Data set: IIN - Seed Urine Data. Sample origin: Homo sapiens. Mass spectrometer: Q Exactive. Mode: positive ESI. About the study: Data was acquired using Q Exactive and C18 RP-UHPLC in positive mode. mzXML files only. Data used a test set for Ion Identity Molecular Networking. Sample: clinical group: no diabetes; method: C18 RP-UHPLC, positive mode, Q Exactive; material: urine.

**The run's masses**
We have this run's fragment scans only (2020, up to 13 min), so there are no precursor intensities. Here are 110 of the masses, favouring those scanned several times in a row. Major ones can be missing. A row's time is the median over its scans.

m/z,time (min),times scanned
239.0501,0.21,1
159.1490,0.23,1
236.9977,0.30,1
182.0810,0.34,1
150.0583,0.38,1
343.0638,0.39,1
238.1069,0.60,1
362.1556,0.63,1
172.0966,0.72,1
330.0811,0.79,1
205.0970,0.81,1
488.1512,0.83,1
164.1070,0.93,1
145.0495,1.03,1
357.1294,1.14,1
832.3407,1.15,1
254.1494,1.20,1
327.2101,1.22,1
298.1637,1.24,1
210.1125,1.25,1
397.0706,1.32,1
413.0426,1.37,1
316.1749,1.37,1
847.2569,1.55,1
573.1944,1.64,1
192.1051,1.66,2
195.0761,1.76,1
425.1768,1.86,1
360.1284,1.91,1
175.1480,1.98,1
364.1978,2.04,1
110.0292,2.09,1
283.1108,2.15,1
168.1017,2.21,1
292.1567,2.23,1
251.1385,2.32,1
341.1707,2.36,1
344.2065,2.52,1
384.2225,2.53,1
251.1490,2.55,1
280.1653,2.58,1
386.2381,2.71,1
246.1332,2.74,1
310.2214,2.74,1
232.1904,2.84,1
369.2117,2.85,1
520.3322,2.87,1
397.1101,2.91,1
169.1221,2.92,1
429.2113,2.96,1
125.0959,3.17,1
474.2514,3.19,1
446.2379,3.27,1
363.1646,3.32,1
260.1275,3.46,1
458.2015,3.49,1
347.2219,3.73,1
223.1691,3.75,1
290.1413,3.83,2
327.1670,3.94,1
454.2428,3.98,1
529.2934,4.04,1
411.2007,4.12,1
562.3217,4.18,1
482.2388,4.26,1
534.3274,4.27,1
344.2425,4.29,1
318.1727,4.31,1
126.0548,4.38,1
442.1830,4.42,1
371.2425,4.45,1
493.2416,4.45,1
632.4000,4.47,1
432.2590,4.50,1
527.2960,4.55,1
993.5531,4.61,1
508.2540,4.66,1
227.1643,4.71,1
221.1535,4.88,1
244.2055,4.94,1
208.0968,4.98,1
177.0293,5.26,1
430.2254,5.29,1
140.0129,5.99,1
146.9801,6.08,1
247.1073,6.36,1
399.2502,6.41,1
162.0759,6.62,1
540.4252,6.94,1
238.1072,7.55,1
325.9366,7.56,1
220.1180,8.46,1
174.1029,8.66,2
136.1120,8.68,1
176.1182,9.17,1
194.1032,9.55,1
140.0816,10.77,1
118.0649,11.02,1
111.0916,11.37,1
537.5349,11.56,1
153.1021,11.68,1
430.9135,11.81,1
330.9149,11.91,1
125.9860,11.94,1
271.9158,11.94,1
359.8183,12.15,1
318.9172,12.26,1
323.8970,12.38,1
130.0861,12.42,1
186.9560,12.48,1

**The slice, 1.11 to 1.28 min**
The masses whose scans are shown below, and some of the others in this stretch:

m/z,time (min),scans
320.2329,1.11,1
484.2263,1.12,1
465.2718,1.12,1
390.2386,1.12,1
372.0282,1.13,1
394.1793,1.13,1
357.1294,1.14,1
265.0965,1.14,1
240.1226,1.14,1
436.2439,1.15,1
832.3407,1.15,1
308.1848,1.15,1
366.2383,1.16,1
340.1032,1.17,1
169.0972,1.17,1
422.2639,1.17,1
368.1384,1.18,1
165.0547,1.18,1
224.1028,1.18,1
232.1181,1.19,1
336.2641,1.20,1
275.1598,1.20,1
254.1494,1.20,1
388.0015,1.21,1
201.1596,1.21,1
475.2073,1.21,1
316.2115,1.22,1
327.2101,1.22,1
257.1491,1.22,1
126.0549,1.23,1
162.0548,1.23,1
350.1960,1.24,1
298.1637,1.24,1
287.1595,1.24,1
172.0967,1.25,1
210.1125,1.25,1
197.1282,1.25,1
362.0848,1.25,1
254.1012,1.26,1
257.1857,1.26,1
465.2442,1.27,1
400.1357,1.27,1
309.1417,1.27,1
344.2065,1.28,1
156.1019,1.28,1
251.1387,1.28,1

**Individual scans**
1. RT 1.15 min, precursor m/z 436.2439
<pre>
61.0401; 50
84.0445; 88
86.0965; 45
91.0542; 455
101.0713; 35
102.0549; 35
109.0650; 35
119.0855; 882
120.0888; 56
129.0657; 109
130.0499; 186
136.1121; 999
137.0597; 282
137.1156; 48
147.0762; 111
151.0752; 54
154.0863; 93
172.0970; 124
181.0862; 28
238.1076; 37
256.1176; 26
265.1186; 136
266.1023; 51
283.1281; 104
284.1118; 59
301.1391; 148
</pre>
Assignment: Fragments with one fitting formula: 172.0970 C8H14NO3+, 154.0863 C8H12NO2+, 147.0762 C5H11N2O3+, 136.1121 C9H14N+, 130.0499 C5H8NO3+, 129.0657 C5H9N2O2+, 119.0855 C9H11+, 91.0542 C7H7+, 84.0445 C4H6NO+. Candidate ion formulas, none certain: C22H34N3O6+ 0.48. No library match.

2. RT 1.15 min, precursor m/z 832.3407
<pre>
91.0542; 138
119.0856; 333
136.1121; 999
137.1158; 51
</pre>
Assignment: Fragments with one fitting formula: 136.1121 C9H14N+, 119.0856 C9H11+, 91.0542 C7H7+. Formula: undetermined. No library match.

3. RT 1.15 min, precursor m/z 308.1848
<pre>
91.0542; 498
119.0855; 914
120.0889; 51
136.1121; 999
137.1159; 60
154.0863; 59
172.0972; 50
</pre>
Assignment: Best ion formula, uncertain: C17H26NO4+.
Fragment ions:
- 172.0972: C8H14NO3+
- 154.0863: C8H12NO2+
- 136.1121: C9H14N+
- 119.0855: C9H11+
- 91.0542: C7H7+

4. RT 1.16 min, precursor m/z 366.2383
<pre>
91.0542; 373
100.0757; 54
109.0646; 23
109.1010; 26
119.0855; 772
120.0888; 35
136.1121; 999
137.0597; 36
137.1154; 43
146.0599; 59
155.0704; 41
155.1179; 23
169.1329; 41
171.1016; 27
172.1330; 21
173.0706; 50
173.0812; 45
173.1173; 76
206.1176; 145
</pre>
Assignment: Candidate ion formulas, none certain: C19H32N3O4+ 0.68. If right, neutral C19H31N3O4, [M+H]+. Assuming C19H32N3O4+: fragment formulas: 206.1176 C12H16NO2+, 173.1173 C9H17O3+, 173.0812 C8H13O4+, 173.0706 C10H9N2O+, 169.1329 C9H17N2O+, 155.0704 C8H11O3+, 146.0599 C9H8NO+, 136.1121 C9H14N+, 119.0855 C9H11+, 100.0757 C5H10NO+, 91.0542 C7H7+. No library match.

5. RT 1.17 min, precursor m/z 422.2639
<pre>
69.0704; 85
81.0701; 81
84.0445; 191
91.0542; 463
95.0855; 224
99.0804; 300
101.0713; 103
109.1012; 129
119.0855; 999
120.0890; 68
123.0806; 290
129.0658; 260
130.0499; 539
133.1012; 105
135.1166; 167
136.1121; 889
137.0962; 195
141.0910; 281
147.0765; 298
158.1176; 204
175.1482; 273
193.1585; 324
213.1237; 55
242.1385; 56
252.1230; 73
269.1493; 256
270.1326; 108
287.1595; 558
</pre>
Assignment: Best ion formula, uncertain: C22H36N3O5+.
Fragment ions:
- 287.1595: C13H23N2O5+
- 270.1326: C13H20NO5+
- 269.1493: C13H21N2O4+
- 252.1230: C13H18NO4+
- 242.1385: C12H20NO4+
- 213.1237: C10H17N2O3+
- 193.1585: C13H21O+
- 175.1482: C13H19+
- 158.1176: C8H16NO2+
- 147.0765: C5H11N2O3+
- 141.0910: C8H13O2+
- 137.0962: C9H13O+
- 136.1121: C9H14N+
- 135.1166: C10H15+
- 133.1012: C10H13+
- 130.0499: C5H8NO3+
- 129.0658: C5H9N2O2+
- 123.0806: C8H11O+
- 119.0855: C9H11+
- 109.1012: C8H13+
- 101.0713: C4H9N2O+
- 99.0804: C6H11O+
- 95.0855: C7H11+
- 91.0542: C7H7+
- 84.0445: C4H6NO+
- 81.0701: C6H9+
- 69.0704: C5H9+

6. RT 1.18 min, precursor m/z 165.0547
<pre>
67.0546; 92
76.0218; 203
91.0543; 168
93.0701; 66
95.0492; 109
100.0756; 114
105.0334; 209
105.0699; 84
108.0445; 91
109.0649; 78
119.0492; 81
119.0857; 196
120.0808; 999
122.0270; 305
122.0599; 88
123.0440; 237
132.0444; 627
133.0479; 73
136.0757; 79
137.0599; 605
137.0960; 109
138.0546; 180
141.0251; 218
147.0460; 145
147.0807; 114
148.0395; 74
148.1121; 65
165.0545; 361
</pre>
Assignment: Precursor loses CO to 137.0599, C2H2O to 123.0440, C2H4O2 to 105.0334, C2H2O3 to 91.0543. Fragments with one fitting formula: 137.0599 C8H9O2+, 123.0440 C7H7O2+, 109.0649 C7H9O+, 108.0445 C6H6NO+, 105.0699 C8H9+, 100.0756 C5H10NO+, 95.0492 C6H7O+, 93.0701 C7H9+, 91.0543 C7H7+, 67.0546 C5H7+. Formula: undetermined. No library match.

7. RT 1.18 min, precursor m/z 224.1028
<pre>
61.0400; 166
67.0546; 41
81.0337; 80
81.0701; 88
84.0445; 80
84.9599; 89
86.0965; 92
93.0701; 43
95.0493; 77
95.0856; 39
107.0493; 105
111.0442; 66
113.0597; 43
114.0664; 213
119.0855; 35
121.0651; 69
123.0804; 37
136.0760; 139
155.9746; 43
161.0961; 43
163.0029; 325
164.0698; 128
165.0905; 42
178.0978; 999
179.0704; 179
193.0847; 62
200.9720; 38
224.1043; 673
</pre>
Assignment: Best ion formula, uncertain: C10H14N3O3+.
Possible structures for C10H13N3O3 [M+H]+ (probability):
- N-amidino-tyrosine, N=C(N)NC(Cc1ccc(O)cc1)C(=O)O, p=26%
- none of these, p=74%
Fragment ions:
- 224.1043: C10H14N3O3+ (precursor)
- 178.0978: C9H12N3O+
- 164.0698: C9H10NO2+
- 136.0760: C8H10NO+
- 121.0651: C8H9O+
- 114.0664: C4H8N3O+
- 113.0597: C6H9O2+
- 111.0442: C6H7O2+
- 107.0493: C7H7O+
- 95.0493: C6H7O+
- 93.0701: C7H9+
- 84.0445: C4H6NO+
- 81.0701: C6H9+
- 81.0337: C5H5O+
- 67.0546: C5H7+

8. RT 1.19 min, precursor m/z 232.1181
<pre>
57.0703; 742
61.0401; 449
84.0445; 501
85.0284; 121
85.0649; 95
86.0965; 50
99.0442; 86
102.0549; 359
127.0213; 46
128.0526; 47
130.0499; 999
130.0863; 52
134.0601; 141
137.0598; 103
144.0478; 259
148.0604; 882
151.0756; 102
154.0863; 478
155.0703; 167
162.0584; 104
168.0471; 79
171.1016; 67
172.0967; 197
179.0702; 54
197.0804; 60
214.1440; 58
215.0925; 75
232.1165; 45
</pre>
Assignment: Likely formula C10H17NO5 ([M+H]+, ion C10H18NO5+). Likely class: Carboxylic acids and derivatives.
Possible structures for C10H17NO5 [M+H]+ (probability):
- CC(C)CC(=O)NC(CCC(=O)O)C(=O)O, p=19%
- 2-(2-methylbutanoylamino)pentanedioic acid, CCC(C)C(=O)NC(CCC(=O)O)C(=O)O, p=10%
- none of these, p=71%
Fragment ions:
- 232.1165: C10H18NO5+ (precursor)
- 197.0804: C10H13O4+
- 179.0702: C10H11O3+
- 172.0967: C8H14NO3+
- 171.1016: C9H15O3+
- 155.0703: C8H11O3+
- 154.0863: C8H12NO2+
- 151.0756: C9H11O2+
- 148.0604: C5H10NO4+
- 137.0598: C8H9O2+
- 134.0601: C8H8NO+
- 130.0863: C6H12NO2+
- 130.0499: C5H8NO3+
- 102.0549: C4H8NO2+
- 99.0442: C5H7O2+
- 86.0965: C5H12N+
- 85.0649: C5H9O+
- 85.0284: C4H5O2+
- 84.0445: C4H6NO+
- 57.0703: C4H9+

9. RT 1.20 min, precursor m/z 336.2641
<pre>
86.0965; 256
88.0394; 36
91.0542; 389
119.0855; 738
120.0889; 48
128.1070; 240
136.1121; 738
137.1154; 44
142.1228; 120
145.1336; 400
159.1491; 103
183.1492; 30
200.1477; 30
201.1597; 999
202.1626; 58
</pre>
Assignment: Fragments with one fitting formula: 159.1491 C8H19N2O+, 145.1336 C7H17N2O+, 142.1228 C8H16NO+, 136.1121 C9H14N+, 128.1070 C7H14NO+, 119.0855 C9H11+, 91.0542 C7H7+, 86.0965 C5H12N+. Candidate ion formulas, none certain: C19H34N3O2+ 0.49. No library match.

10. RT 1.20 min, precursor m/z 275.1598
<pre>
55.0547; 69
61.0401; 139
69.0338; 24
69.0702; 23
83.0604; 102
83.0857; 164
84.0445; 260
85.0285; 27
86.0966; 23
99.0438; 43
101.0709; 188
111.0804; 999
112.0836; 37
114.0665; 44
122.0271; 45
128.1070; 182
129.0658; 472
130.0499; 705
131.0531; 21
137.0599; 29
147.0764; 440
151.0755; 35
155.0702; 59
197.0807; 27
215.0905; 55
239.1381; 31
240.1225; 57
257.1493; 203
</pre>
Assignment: Likely formula C12H22N2O5 ([M+H]+, ion C12H23N2O5+). Likely class: Carboxylic acids and derivatives.
Possible structures for C12H22N2O5 [M+H]+ (probability):
- N(2)-(3-hydroxy-3-methylhexanoyl)-glutamine, CCCC(C)(O)CC(=O)NC(CCC(N)=O)C(=O)O, p=6%
- 5-amino-2-(3-hydroxyheptanoylamino)-5-oxopentanoic acid, CCCCC(O)CC(=O)NC(CCC(N)=O)C(=O)O (in silico), p=4%
- none of these, p=90%
Fragment ions:
- 257.1493: C12H21N2O4+
- 240.1225: C12H18NO4+
- 215.0905: C10H15O5+
- 155.0702: C8H11O3+
- 147.0764: C5H11N2O3+
- 130.0499: C5H8NO3+
- 129.0658: C5H9N2O2+
- 128.1070: C7H14NO+
- 111.0804: C7H11O+
- 101.0709: C4H9N2O+
- 99.0438: C5H7O2+
- 84.0445: C4H6NO+
- 83.0857: C6H11+
- 83.0604: C4H7N2+
- 55.0547: C4H7+

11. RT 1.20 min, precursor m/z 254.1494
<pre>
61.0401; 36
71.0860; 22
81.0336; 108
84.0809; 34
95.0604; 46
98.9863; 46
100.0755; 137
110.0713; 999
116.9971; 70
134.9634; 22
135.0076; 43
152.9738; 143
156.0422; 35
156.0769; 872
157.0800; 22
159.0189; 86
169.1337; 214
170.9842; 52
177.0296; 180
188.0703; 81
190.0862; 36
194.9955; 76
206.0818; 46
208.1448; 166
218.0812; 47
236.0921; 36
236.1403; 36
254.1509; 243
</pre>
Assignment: [M+H]+ of C12H19N3O3; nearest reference CCCCCC(=O)NC(Cc1c[nH]cn1)C(=O)O, or a close isomer.
Fragment ions:
- 254.1509: C12H20N3O3+ (precursor)
- 236.1403: C12H18N3O2+
- 208.1448: C11H18N3O+
- 169.1337: C9H17N2O+
- 156.0769: C6H10N3O2+
- 110.0713: C5H8N3+
- 100.0755: C5H10NO+
- 95.0604: C5H7N2+
- 84.0809: C5H10N+
- 71.0860: C5H11+

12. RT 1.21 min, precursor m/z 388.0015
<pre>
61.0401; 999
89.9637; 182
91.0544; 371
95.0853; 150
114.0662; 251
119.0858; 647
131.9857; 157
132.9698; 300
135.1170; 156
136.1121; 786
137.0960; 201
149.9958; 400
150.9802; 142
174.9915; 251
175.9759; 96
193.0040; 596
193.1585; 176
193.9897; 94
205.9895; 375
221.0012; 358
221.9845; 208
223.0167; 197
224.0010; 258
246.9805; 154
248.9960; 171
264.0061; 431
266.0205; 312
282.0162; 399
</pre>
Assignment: Likely iron adduct ion: FeC18H10N3O4+.

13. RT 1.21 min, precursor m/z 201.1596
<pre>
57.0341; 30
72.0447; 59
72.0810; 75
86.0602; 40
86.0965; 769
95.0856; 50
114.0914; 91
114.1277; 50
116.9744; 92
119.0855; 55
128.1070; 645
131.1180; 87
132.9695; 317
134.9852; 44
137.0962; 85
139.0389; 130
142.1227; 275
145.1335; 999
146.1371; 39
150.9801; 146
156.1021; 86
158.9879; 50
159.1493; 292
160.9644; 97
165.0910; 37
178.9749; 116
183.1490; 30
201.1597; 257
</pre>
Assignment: The ion is C10H21N2O2+. Likely class: Carboxylic acids and derivatives.
Fragment ions:
- 201.1597: C10H21N2O2+ (precursor)
- 159.1493: C8H19N2O+
- 156.1021: C8H14NO2+
- 145.1335: C7H17N2O+
- 142.1227: C8H16NO+
- 137.0962: C9H13O+
- 131.1180: C6H15N2O+
- 128.1070: C7H14NO+
- 119.0855: C9H11+
- 114.1277: C7H16N+
- 114.0914: C6H12NO+
- 95.0856: C7H11+
- 86.0965: C5H12N+
- 86.0602: C4H8NO+
- 72.0810: C4H10N+
- 72.0447: C3H6NO+

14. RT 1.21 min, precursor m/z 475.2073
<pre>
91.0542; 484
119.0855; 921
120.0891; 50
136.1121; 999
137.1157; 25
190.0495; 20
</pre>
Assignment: Candidate ion formulas, none certain: C24H31N2O8+ 0.66. Assuming C24H31N2O8+: assigned product ions: 136.1121 C9H14N+, 119.0855 C9H11+, 91.0542 C7H7+. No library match.

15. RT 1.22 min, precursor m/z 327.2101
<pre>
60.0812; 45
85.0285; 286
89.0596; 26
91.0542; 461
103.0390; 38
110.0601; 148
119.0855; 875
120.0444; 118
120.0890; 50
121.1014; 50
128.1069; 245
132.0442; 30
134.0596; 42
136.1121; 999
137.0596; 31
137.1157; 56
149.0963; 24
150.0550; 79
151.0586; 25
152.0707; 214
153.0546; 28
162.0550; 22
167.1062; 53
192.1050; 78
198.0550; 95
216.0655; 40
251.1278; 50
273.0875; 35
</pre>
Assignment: Fragments with one fitting formula: 152.0707 C8H10NO2+, 136.1121 C9H14N+, 128.1069 C7H14NO+, 119.0855 C9H11+, 110.0601 C6H8NO+, 91.0542 C7H7+, 85.0285 C4H5O2+. Candidate ion formulas, none certain: C17H31N2O2S+ 0.30. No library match.

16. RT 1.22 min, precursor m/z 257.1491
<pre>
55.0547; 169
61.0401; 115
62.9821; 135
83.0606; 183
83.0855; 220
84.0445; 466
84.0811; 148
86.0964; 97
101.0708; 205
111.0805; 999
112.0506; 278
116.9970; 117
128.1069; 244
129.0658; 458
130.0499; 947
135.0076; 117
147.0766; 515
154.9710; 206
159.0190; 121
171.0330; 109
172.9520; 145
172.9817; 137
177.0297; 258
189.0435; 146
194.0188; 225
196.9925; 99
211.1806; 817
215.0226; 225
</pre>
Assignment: Comes out with scan 10, and the two masses fit one molecule, C12H22N2O5, as [M+H]+ there and [M+H-H2O]+ here. So this ion is probably C12H21N2O4+.
Fragment ions:
- 147.0766: C5H11N2O3+
- 130.0499: C5H8NO3+
- 129.0658: C5H9N2O2+
- 128.1069: C7H14NO+
- 111.0805: C7H11O+
- 101.0708: C4H9N2O+
- 86.0964: C5H12N+
- 84.0811: C5H10N+
- 84.0445: C4H6NO+
- 83.0855: C6H11+
- 83.0606: C4H7N2+
- 55.0547: C4H7+

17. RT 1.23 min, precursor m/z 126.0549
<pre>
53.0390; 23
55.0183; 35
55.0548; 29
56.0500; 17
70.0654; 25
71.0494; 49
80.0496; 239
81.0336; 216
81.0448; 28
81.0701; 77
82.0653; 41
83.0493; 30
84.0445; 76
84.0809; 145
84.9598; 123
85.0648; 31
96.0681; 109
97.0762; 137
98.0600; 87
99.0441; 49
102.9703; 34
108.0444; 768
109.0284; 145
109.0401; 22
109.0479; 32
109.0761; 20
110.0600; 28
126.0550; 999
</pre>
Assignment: The ion is C6H8NO2+.
Fragment ions:
- 126.0550: C6H8NO2+ (precursor)
- 109.0284: C6H5O2+
- 108.0444: C6H6NO+
- 99.0441: C5H7O2+
- 98.0600: C5H8NO+
- 84.0445: C4H6NO+
- 82.0653: C5H8N+
- 81.0336: C5H5O+
- 80.0496: C5H6N+
- 71.0494: C4H7O+
- 55.0183: C3H3O+

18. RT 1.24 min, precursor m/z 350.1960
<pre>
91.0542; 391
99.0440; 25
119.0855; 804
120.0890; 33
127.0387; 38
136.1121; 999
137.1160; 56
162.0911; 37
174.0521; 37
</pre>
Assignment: Candidate ion formulas, none certain: C19H28NO5+ 0.86. Assuming C19H28NO5+: peaks explained: 136.1121 C9H14N+, 119.0855 C9H11+, 91.0542 C7H7+. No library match.

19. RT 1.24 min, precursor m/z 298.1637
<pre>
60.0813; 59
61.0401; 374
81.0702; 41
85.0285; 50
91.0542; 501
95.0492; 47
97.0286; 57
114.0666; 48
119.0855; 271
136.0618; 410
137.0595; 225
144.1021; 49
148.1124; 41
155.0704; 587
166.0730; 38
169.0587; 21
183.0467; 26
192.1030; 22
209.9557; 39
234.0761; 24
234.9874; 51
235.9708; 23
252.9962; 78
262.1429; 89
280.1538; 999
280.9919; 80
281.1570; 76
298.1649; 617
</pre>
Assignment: Likely formula C15H23NO5 ([M+H]+, ion C15H24NO5+).
Fragment ions:
- 298.1649: C15H24NO5+ (precursor)
- 280.1538: C15H22NO4+
- 262.1429: C15H20NO3+
- 155.0704: C8H11O3+
- 148.1124: C10H14N+
- 144.1021: C7H14NO2+
- 137.0595: C8H9O2+
- 119.0855: C9H11+
- 97.0286: C5H5O2+
- 95.0492: C6H7O+
- 91.0542: C7H7+
- 85.0285: C4H5O2+
- 81.0702: C6H9+
- 60.0813: C3H10N+

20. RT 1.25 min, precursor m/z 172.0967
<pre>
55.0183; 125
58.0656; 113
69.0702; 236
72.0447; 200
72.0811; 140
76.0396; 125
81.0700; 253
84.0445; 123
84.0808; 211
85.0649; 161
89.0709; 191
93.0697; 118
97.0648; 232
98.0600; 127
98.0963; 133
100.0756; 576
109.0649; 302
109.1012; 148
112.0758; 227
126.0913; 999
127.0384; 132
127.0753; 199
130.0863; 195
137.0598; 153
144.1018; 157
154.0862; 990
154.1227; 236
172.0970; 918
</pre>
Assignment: The ion is C8H14NO3+.
Fragment ions:
- 172.0970: C8H14NO3+ (precursor)
- 154.0862: C8H12NO2+
- 144.1018: C7H14NO2+
- 137.0598: C8H9O2+
- 130.0863: C6H12NO2+
- 127.0753: C7H11O2+
- 127.0384: C6H7O3+
- 126.0913: C7H12NO+
- 112.0758: C6H10NO+
- 109.0649: C7H9O+
- 100.0756: C5H10NO+
- 98.0963: C6H12N+
- 98.0600: C5H8NO+
- 97.0648: C6H9O+
- 93.0697: C7H9+
- 85.0649: C5H9O+
- 84.0808: C5H10N+
- 84.0445: C4H6NO+
- 81.0700: C6H9+
- 76.0396: C2H6NO2+
- 72.0811: C4H10N+
- 72.0447: C3H6NO+
- 69.0702: C5H9+
- 58.0656: C3H8N+
- 55.0183: C3H3O+

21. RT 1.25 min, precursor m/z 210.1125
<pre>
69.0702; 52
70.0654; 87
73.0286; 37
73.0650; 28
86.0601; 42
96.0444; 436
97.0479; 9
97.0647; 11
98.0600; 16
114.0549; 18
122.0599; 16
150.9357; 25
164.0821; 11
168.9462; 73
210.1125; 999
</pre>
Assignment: Best ion formula, uncertain: C11H16NO3+.
Possible structures for C11H15NO3 [M+H]+ (probability):
- 6-(4-oxo-1-pyridinyl)hexanoic acid, O=C(O)CCCCCn1ccc(=O)cc1, p=11%
- 6-pyridin-3-yloxyhexanoic acid, O=C(O)CCCCCOc1cccnc1, p=5%
- none of these, p=84%
Fragment ions:
- 210.1125: C11H16NO3+ (precursor)
- 114.0549: C5H8NO2+
- 96.0444: C5H6NO+
- 86.0601: C4H8NO+
- 73.0650: C4H9O+
- 73.0286: C3H5O2+
- 70.0654: C4H8N+
- 69.0702: C5H9+

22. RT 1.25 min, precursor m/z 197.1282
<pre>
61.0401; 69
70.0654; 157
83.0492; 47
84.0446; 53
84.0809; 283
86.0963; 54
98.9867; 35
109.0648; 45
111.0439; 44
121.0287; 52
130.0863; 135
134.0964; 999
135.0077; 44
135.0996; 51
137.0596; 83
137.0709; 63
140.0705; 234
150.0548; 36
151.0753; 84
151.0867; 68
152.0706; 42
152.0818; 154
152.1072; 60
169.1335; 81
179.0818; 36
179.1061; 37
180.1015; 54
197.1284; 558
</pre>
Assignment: Best ion formula, uncertain: C10H17N2O2+.
Possible structures (probability):
- alpha-Amino-1H-pyrrole-1-hexanoic acid, NC(CCCCn1cccc1)C(=O)O as [M+H]+, p=42%
- Amyclenomycin, NC1C=CC(CCC(N)C(=O)O)C=C1 as [M+H]+, p=5%
- N-Methylphenylalanine, CNC(Cc1ccccc1)C(=O)O as [M+NH4]+, p=3%
- none of these, p=50%
Fragment ions:
- 197.1284: C10H17N2O2+ (precursor)
- 180.1015: C10H14NO2+
- 169.1335: C9H17N2O+
- 152.1072: C9H14NO+
- 152.0706: C8H10NO2+
- 151.0867: C8H11N2O+
- 151.0753: C9H11O2+
- 140.0705: C7H10NO2+
- 137.0709: C7H9N2O+
- 137.0596: C8H9O2+
- 134.0964: C9H12N+
- 130.0863: C6H12NO2+
- 111.0439: C6H7O2+
- 109.0648: C7H9O+
- 86.0963: C5H12N+
- 84.0809: C5H10N+
- 84.0446: C4H6NO+
- 83.0492: C5H7O+
- 70.0654: C4H8N+

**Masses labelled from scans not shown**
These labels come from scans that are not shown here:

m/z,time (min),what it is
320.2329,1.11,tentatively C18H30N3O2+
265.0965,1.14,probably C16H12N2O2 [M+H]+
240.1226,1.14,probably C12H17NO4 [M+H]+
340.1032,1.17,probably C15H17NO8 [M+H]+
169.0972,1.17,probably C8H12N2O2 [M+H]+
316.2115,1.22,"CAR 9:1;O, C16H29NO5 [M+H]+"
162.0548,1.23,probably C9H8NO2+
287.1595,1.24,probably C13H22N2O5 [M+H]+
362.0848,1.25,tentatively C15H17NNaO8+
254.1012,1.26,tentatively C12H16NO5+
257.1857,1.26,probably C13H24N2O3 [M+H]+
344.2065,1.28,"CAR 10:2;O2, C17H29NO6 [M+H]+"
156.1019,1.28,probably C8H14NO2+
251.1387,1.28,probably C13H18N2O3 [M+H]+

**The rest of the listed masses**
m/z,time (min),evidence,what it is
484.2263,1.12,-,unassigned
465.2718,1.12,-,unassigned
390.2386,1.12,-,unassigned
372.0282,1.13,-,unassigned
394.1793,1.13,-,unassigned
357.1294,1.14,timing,probably [M+NH4]+ of the molecule that gives 340.1032 (C15H17NO8)
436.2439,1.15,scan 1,unassigned
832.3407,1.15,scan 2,unassigned
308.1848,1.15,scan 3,tentatively C17H26NO4+
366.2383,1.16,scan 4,unassigned
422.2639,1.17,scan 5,tentatively C22H36N3O5+
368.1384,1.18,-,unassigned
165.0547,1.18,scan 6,unassigned
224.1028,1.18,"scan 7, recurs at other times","tentatively C10H14N3O3+ (perhaps background, or a peak's tail)"
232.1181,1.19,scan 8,probably C10H17NO5 [M+H]+
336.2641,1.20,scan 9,unassigned
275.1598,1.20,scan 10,probably C12H22N2O5 [M+H]+
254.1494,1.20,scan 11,"tentatively CCCCCC(=O)NC(Cc1c[nH]cn1)C(=O)O or an isomer, C12H19N3O3 [M+H]+"
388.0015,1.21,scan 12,probably an iron adduct ion
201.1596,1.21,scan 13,C10H21N2O2+
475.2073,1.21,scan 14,unassigned
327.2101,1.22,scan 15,unassigned
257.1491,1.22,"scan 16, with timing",probably [M+H-H2O]+ of the molecule that gives 275.1598 (C12H22N2O5)
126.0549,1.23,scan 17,C6H8NO2+
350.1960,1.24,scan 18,unassigned
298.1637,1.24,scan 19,probably C15H23NO5 [M+H]+
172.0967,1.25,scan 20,C8H14NO3+
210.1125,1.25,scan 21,tentatively C11H16NO3+
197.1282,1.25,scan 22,tentatively C10H17N2O2+
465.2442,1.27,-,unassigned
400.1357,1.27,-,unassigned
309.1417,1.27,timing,probably [M+Na]+ of the molecule that gives 287.1595 (C13H22N2O5)

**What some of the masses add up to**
- At 1.17 min, 2 masses probably come from one molecule, C15H17NO8: 340.1032 [M+H]+ and 357.1294 [M+NH4]+.
- At 1.20 min, 2 masses probably come from one molecule, C12H22N2O5: 275.1598 [M+H]+ and 257.1491 [M+H-H2O]+.
- At 1.24 min, 2 masses probably come from one molecule, C13H22N2O5: 287.1595 [M+H]+ and 309.1417 [M+Na]+.